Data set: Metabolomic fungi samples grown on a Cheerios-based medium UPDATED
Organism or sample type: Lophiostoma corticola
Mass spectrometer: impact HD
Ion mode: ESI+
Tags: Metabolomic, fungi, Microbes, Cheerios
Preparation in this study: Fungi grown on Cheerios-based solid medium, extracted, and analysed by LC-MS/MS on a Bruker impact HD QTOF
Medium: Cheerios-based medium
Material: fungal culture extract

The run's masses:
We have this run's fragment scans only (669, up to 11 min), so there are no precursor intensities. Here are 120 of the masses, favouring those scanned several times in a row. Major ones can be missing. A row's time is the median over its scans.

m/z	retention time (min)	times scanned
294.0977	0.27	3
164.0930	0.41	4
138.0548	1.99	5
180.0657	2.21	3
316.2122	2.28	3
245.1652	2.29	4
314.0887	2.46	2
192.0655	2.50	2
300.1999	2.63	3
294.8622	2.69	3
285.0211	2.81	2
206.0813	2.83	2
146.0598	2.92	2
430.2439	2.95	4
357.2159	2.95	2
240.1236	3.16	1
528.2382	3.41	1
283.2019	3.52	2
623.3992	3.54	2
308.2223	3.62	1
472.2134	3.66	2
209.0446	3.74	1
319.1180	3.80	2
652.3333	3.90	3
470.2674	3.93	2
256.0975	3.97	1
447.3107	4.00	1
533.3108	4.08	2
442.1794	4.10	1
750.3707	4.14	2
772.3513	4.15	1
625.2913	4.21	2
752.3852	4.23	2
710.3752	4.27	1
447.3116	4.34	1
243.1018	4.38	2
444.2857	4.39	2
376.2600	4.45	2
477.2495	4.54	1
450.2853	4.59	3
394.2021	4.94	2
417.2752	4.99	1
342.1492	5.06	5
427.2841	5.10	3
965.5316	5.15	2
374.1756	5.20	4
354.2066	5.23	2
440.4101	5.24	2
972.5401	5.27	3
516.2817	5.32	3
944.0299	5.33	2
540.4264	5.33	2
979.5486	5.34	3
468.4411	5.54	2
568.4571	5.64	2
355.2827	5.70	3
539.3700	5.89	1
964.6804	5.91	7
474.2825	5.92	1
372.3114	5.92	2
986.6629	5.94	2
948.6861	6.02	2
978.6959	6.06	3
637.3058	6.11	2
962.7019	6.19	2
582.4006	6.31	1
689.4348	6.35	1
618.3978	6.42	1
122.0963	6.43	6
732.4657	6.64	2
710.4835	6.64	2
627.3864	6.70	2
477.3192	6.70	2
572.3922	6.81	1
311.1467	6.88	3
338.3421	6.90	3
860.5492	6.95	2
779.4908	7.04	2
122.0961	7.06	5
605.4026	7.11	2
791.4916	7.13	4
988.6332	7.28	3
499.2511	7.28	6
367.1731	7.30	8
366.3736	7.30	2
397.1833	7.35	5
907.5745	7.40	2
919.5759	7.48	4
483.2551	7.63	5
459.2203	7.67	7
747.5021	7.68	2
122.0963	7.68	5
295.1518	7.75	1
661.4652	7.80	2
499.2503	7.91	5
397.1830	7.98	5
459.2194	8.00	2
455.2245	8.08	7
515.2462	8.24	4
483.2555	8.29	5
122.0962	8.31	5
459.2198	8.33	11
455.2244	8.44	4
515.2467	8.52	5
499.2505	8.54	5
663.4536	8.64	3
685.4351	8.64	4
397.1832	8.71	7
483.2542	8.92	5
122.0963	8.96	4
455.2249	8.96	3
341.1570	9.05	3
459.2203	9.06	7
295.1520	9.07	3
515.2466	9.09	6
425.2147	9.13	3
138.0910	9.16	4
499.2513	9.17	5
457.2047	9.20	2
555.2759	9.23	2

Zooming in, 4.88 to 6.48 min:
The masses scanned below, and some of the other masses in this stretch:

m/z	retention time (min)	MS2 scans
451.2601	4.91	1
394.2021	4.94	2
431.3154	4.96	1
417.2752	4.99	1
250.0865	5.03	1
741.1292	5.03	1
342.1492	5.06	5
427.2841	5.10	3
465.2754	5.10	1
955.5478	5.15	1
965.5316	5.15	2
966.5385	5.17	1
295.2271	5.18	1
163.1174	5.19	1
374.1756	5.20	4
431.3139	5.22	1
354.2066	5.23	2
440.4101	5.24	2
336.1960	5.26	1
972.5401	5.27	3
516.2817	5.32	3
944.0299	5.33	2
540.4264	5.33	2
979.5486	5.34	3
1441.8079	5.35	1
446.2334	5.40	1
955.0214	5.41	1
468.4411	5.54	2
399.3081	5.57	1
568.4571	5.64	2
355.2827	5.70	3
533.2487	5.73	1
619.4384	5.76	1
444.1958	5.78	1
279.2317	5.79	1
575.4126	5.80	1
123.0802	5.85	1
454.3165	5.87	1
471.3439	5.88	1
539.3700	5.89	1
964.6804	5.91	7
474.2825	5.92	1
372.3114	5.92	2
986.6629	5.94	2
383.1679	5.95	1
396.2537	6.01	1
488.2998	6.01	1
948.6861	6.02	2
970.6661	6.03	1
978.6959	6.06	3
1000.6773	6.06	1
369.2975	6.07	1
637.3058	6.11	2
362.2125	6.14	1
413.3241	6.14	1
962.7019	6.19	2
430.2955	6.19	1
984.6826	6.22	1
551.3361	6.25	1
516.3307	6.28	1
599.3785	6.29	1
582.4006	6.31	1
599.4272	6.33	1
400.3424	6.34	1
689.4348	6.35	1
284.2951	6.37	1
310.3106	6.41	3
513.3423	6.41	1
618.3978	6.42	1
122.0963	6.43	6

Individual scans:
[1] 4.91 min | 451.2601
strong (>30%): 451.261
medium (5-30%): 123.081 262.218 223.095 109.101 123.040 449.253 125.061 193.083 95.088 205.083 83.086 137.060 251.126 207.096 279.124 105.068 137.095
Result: By mass alone: 109.101 C8H13+, 83.086 C6H11+.

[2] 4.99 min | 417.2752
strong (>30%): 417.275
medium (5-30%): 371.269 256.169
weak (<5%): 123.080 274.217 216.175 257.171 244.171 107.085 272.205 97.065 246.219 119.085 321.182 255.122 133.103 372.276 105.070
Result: Best ion formula, uncertain: C24H37N2O4+.
Assigned peaks:
  97.065 = C6H9O+
  105.070 = C8H9+
  119.085 = C9H11+
  216.175 = C15H22N+
  256.169 = C17H22NO+
  274.217 = C18H28NO+
  321.182 = C17H25N2O4+ (loss of C7H12)
  371.269 = C23H35N2O2+ (loss of CH2O2)
  372.276 = C23H36N2O2+•
  417.275 = precursor
Chance of each structure for C24H36N2O4 [M+H]+:
  6% CC(=O)C1CCC2C3CCC4=CC(=O)CCC4(C)C3C(NCC(N)C(=O)O)CC12C
  6% CNC(=O)N(C)C(=O)OC1CCC2C3C(C)CC4=CC(=O)CCC4(C)C3CCC12C
  4% CNCC(=O)NCC(=O)OC1CCC2C3CCC4=CC(=O)CCC4(C)C3CCC12C
  84% none of these

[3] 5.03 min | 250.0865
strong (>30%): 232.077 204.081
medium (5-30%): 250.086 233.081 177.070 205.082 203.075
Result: Best ion formula, uncertain: C16H12NO2+. This spectrum alone may not be enough to confirm it.

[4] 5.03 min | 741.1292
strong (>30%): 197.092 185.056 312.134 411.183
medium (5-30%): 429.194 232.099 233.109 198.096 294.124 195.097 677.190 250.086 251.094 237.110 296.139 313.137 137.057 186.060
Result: Level 3: C32H32N6O7S4 | [M+H]+ | Preussiadin A 130040 or isomer | CC(C)C12C(=O)N3C4Nc5ccccc5C4(C45c6ccccc6NC4N4C(=O)C6(CO)N(C)C(=O)C4(C5O)S6=S)C(O)C3(C(=O)N1C)S2=S Ambiguous: Leptosin C (CC(C)C12SSC3(C(=O)N1C)C(O)C1(C45c6ccccc6NC4N4C(=O)C6(CO)SSC4(C(=O)N6C)C5O)c4ccccc4NC1N3C2=O) fits too. Compound class: Organoheterocyclic compounds > Indoles and derivatives.

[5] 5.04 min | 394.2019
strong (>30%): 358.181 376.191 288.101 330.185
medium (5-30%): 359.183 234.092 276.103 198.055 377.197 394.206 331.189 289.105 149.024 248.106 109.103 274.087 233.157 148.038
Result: Composition C24H28NO4+; not identified further.
Assigned peaks:
  148.038 = C8H6NO2+
  149.024 = C8H5O3+
  198.055 = C12H8NO2+
  234.092 = C16H12NO+
  330.185 = C23H24NO+ (loss of CH2O2 + H2O)
  358.181 = C24H24NO2+ (loss of 2 H2O)
  376.191 = C24H26NO3+ (loss of H2O)
  394.206 = precursor

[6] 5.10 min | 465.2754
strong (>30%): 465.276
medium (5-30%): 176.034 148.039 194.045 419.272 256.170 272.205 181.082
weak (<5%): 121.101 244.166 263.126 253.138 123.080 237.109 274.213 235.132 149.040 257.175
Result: By mass alone: 121.101 C9H13+.

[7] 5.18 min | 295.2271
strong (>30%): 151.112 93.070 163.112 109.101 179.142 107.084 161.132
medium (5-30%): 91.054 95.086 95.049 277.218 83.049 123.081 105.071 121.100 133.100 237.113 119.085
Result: Composition C18H31O3+; not identified further.
Assigned peaks:
  83.049 = C5H7O+
  91.054 = C7H7+
  93.070 = C7H9+
  95.049 = C6H7O+
  95.086 = C7H11+
  105.071 = C8H9+
  109.101 = C8H13+
  119.085 = C9H11+
  151.112 = C10H15O+
  161.132 = C12H17+
  163.112 = C11H15O+

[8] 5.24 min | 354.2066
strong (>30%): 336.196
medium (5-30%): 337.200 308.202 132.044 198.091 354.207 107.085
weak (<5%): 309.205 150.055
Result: Composition C22H28NO3+; not identified further.
Assigned peaks:
  107.085 = C8H11+
  132.044 = C8H6NO+
  150.055 = C8H8NO2+
  198.091 = C13H12NO+
  308.202 = C21H26NO+ (loss of CH2O2)
  336.196 = C22H26NO2+ (loss of H2O)
  354.207 = precursor

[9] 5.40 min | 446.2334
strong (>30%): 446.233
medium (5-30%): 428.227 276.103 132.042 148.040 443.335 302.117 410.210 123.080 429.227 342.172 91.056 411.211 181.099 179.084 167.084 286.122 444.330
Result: No annotation.

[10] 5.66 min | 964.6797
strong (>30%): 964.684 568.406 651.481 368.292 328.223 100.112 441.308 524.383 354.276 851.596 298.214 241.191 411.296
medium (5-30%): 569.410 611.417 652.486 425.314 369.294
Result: By mass alone: 100.112 C6H14N+.

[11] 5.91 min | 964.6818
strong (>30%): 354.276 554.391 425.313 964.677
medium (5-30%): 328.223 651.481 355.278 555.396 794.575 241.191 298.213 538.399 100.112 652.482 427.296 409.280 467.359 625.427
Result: By mass alone: 100.112 C6H14N+.

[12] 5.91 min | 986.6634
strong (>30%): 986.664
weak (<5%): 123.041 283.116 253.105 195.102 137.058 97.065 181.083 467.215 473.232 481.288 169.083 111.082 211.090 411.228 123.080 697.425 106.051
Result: By mass alone: 106.051 C3H8NO3+, 97.065 C6H9O+.

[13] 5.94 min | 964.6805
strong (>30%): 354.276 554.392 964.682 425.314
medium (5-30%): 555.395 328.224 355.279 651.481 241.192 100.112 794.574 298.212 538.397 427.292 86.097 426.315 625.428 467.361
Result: By mass alone: 100.112 C6H14N+, 86.097 C5H12N+.

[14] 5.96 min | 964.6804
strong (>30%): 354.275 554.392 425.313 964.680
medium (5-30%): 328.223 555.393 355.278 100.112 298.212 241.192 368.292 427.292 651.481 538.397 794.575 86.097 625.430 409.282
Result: By mass alone: 100.112 C6H14N+, 86.097 C5H12N+.

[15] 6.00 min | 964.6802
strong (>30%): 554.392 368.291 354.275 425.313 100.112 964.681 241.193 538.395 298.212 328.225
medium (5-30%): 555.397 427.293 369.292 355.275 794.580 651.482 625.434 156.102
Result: By mass alone: 156.102 C8H14NO2+, 100.112 C6H14N+.

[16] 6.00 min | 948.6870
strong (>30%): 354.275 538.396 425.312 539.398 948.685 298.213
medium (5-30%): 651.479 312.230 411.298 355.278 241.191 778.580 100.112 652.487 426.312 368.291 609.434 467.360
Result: By mass alone: 100.112 C6H14N+.

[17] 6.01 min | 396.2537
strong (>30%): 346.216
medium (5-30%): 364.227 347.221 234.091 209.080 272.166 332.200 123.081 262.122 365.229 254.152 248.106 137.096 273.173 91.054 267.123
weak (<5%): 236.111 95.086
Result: Likely formula C25H33NO3 ([M+H]+, ion C25H34NO3+).
Assigned peaks:
  91.054 = C7H7+
  95.086 = C7H11+
  137.096 = C9H13O+
  332.200 = C23H26NO+
  346.216 = C24H28NO+
  364.227 = C24H30NO2+ (loss of CH4O)

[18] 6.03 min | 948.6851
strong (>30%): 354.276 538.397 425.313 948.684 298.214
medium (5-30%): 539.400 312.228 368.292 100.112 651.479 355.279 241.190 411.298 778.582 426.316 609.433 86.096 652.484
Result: By mass alone: 100.112 C6H14N+, 86.096 C5H12N+.

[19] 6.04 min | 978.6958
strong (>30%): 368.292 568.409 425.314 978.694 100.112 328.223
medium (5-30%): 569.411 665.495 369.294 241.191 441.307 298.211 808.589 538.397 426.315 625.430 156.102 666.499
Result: By mass alone: 156.102 C8H14NO2+, 100.112 C6H14N+.

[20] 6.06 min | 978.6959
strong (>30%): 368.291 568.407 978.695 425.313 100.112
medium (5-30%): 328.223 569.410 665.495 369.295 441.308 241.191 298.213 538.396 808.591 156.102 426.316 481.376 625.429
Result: By mass alone: 156.102 C8H14NO2+, 100.112 C6H14N+.

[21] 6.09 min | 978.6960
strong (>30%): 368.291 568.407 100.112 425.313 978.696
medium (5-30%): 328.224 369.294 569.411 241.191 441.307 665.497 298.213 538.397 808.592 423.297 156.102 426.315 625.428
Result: By mass alone: 156.102 C8H14NO2+, 100.112 C6H14N+.

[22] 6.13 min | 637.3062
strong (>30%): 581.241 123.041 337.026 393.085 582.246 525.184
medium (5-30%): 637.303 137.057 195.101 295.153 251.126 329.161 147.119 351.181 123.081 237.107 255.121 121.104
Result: Not annotated.

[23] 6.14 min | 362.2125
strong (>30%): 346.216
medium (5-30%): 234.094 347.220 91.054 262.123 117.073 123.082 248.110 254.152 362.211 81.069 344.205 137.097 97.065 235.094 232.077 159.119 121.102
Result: Best ion formula, uncertain: C24H28NO2+. This scan alone may not settle the call.

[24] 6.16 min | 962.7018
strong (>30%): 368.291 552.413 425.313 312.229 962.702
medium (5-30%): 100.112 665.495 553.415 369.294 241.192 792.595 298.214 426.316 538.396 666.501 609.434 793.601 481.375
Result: By mass alone: 100.112 C6H14N+.

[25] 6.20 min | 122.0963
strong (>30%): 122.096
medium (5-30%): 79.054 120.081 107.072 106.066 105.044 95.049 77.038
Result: Best ion formula, uncertain: C8H12N+. This scan alone may not settle the call.

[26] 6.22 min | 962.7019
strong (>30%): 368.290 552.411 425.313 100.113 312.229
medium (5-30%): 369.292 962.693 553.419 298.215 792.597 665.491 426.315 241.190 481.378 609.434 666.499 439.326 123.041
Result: By mass alone: 100.113 C6H14N+.

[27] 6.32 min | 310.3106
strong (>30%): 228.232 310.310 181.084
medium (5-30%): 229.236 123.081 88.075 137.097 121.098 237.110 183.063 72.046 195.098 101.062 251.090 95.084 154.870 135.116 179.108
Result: Best ion formula, uncertain: C20H40NO+.

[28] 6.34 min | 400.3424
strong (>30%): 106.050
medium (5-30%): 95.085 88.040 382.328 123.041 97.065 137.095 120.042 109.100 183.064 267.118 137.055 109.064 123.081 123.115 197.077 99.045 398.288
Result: Composition C23H46NO4+; not identified further. This scan alone may not settle the call.
Assigned peaks:
  88.040 = C3H6NO2+
  95.085 = C7H11+
  97.065 = C6H9O+
  99.045 = C5H7O2+
  106.050 = C3H8NO3+
  109.100 = C8H13+

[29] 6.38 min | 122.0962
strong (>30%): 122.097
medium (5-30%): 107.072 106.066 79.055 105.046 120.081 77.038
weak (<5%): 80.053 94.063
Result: Likely formula C8H11N ([M+H]+, ion C8H12N+).
Assigned peaks:
  77.038 = C6H5+ (loss of C2H7N)
  106.066 = C7H8N+ (loss of CH4)
  107.072 = C7H9N+•
  122.097 = precursor
Chance of each structure for C8H11N [M+H]+:
  21% 2,4,6-Trimethylpyridine, Cc1cc(C)nc(C)c1
  4% 3,5-Xylidine, Cc1cc(C)cc(N)c1
  3% 2,3-Xylidine, Cc1cccc(N)c1C
  3% 2,4-Dimethylaniline, Cc1ccc(N)c(C)c1
  69% none of these

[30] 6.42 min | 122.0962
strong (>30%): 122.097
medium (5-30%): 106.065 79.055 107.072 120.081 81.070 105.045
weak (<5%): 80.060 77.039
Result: Likely formula C8H11N ([M+H]+, ion C8H12N+).
Assigned peaks:
  77.039 = C6H5+ (loss of C2H7N)
  81.070 = C6H9+ (loss of C2H3N)
  106.065 = C7H8N+ (loss of CH4)
  107.072 = C7H9N+•
  122.097 = precursor
Chance of each structure for C8H11N [M+H]+:
  21% 2,4,6-Trimethylpyridine, Cc1cc(C)nc(C)c1
  4% 3,5-Xylidine, Cc1cc(C)cc(N)c1
  3% 2,3-Xylidine, Cc1cccc(N)c1C
  3% 2,4-Dimethylaniline, Cc1ccc(N)c(C)c1
  69% none of these

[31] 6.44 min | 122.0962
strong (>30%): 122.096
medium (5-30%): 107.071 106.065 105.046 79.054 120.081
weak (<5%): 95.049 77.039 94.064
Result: Best ion formula, uncertain: C8H12N+. This scan alone may not settle the call.

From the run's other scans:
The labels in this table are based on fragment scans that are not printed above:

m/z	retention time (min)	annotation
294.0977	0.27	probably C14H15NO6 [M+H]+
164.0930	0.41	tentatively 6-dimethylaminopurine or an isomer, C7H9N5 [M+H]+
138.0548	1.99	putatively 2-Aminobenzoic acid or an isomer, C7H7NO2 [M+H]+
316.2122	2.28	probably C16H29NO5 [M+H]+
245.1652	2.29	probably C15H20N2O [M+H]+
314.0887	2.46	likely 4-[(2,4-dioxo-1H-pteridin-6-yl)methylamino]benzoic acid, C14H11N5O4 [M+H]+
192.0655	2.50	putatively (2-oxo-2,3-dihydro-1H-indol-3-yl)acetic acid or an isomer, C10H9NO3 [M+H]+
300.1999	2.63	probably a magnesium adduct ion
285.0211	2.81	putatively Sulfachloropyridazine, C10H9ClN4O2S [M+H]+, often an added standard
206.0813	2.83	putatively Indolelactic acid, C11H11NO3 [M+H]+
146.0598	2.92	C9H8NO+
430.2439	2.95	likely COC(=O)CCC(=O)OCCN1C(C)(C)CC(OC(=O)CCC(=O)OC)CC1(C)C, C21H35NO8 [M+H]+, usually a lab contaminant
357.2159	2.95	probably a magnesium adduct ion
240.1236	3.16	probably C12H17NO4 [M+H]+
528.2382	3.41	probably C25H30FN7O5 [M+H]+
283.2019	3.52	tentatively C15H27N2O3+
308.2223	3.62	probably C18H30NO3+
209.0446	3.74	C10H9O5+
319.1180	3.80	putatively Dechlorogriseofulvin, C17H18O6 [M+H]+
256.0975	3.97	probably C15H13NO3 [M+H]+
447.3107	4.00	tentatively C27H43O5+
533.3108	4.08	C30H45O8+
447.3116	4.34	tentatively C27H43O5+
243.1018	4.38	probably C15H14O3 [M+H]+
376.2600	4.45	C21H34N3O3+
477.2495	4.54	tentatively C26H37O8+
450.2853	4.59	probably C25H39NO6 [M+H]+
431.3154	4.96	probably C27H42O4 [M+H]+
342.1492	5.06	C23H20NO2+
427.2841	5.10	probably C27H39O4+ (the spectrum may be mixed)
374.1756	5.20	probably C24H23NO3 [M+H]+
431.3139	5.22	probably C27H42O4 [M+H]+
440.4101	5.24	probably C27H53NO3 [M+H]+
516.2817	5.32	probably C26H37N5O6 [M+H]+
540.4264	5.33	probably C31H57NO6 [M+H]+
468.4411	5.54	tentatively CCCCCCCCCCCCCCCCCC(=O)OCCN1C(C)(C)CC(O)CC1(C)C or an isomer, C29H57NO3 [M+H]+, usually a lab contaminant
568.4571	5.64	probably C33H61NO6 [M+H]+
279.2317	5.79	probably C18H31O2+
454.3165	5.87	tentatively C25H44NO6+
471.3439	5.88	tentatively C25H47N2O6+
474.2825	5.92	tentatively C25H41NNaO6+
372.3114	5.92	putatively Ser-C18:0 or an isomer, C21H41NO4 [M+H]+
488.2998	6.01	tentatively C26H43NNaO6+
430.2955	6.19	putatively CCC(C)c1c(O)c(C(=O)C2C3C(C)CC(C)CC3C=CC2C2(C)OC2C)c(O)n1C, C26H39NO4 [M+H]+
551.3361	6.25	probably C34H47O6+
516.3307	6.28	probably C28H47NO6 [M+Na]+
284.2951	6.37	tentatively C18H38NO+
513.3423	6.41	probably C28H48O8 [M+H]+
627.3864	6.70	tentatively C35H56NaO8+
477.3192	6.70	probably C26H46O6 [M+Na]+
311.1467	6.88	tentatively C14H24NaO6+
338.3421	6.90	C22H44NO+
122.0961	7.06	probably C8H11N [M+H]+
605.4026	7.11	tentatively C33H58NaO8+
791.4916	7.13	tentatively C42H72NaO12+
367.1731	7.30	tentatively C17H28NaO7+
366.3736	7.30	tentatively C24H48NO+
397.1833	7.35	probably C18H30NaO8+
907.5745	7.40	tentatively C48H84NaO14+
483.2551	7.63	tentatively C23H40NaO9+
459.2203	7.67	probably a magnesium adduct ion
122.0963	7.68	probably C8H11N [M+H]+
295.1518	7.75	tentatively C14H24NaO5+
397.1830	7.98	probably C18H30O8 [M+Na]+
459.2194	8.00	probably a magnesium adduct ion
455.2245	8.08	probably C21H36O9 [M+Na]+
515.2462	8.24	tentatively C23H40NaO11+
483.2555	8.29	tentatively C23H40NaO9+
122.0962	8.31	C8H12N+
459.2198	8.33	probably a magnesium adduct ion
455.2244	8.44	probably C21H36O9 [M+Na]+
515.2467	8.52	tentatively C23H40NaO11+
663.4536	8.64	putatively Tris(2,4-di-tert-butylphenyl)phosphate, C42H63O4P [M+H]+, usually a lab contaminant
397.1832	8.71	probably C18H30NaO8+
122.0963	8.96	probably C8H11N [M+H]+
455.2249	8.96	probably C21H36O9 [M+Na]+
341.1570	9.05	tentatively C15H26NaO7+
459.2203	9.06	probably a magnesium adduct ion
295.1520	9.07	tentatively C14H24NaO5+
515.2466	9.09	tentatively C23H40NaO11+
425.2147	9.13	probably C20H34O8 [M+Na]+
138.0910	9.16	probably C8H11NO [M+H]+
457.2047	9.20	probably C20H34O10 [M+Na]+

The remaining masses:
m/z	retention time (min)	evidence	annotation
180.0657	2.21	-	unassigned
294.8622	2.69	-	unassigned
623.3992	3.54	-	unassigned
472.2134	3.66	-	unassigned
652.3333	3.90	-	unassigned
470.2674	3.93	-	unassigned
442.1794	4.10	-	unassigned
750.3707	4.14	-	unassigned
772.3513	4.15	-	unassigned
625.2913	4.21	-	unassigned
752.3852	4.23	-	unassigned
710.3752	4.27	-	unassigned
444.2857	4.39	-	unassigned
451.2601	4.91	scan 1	unassigned
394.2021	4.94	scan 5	C24H28NO4+
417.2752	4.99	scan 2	tentatively C24H37N2O4+
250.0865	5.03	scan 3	tentatively C16H12NO2+
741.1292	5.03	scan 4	tentatively Preussiadin A 130040 or an isomer, C32H32N6O7S4 [M+H]+
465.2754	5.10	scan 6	unassigned
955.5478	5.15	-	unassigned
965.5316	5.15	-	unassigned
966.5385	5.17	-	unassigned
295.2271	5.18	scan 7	C18H31O3+
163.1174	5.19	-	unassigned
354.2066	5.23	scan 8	C22H28NO3+
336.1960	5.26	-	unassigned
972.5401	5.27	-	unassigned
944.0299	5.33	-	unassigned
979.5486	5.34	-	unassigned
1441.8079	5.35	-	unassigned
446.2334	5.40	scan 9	unassigned
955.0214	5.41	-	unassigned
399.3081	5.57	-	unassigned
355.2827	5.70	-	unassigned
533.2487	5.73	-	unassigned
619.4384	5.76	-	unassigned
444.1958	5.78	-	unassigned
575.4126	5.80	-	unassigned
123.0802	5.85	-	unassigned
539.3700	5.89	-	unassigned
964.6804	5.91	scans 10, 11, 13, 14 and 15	unassigned
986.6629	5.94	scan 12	unassigned
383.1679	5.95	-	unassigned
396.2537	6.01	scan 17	probably C25H33NO3 [M+H]+
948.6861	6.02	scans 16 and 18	unassigned
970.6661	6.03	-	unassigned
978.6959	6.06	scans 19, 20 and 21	unassigned
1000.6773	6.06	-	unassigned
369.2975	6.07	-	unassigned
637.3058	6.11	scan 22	unassigned
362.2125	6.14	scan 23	tentatively C24H28NO2+
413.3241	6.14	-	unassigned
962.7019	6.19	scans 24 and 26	unassigned
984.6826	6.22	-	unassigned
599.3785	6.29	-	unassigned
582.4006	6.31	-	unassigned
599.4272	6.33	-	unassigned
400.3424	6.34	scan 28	probably C23H46NO4+
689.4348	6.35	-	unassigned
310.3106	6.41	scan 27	tentatively C20H40NO+
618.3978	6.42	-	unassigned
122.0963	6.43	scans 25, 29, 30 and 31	probably C8H11N [M+H]+
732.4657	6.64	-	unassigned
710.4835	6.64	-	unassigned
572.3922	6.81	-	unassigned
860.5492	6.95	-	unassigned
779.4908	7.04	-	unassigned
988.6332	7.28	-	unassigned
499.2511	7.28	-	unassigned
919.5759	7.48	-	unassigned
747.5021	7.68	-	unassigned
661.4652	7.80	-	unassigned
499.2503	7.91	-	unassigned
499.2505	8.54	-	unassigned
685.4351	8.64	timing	probably [M+Na]+ of the molecule that gives 663.4536 (putatively Tris(2,4-di-tert-butylphenyl)phosphate), usually a lab contaminant
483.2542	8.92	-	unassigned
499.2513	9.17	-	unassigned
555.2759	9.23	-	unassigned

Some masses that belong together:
- At 8.64 min, 2 masses probably come from one molecule, putatively Tris(2,4-di-tert-butylphenyl)phosphate (C42H63O4P), usually a lab contaminant: 663.4536 [M+H]+ and 685.4351 [M+Na]+.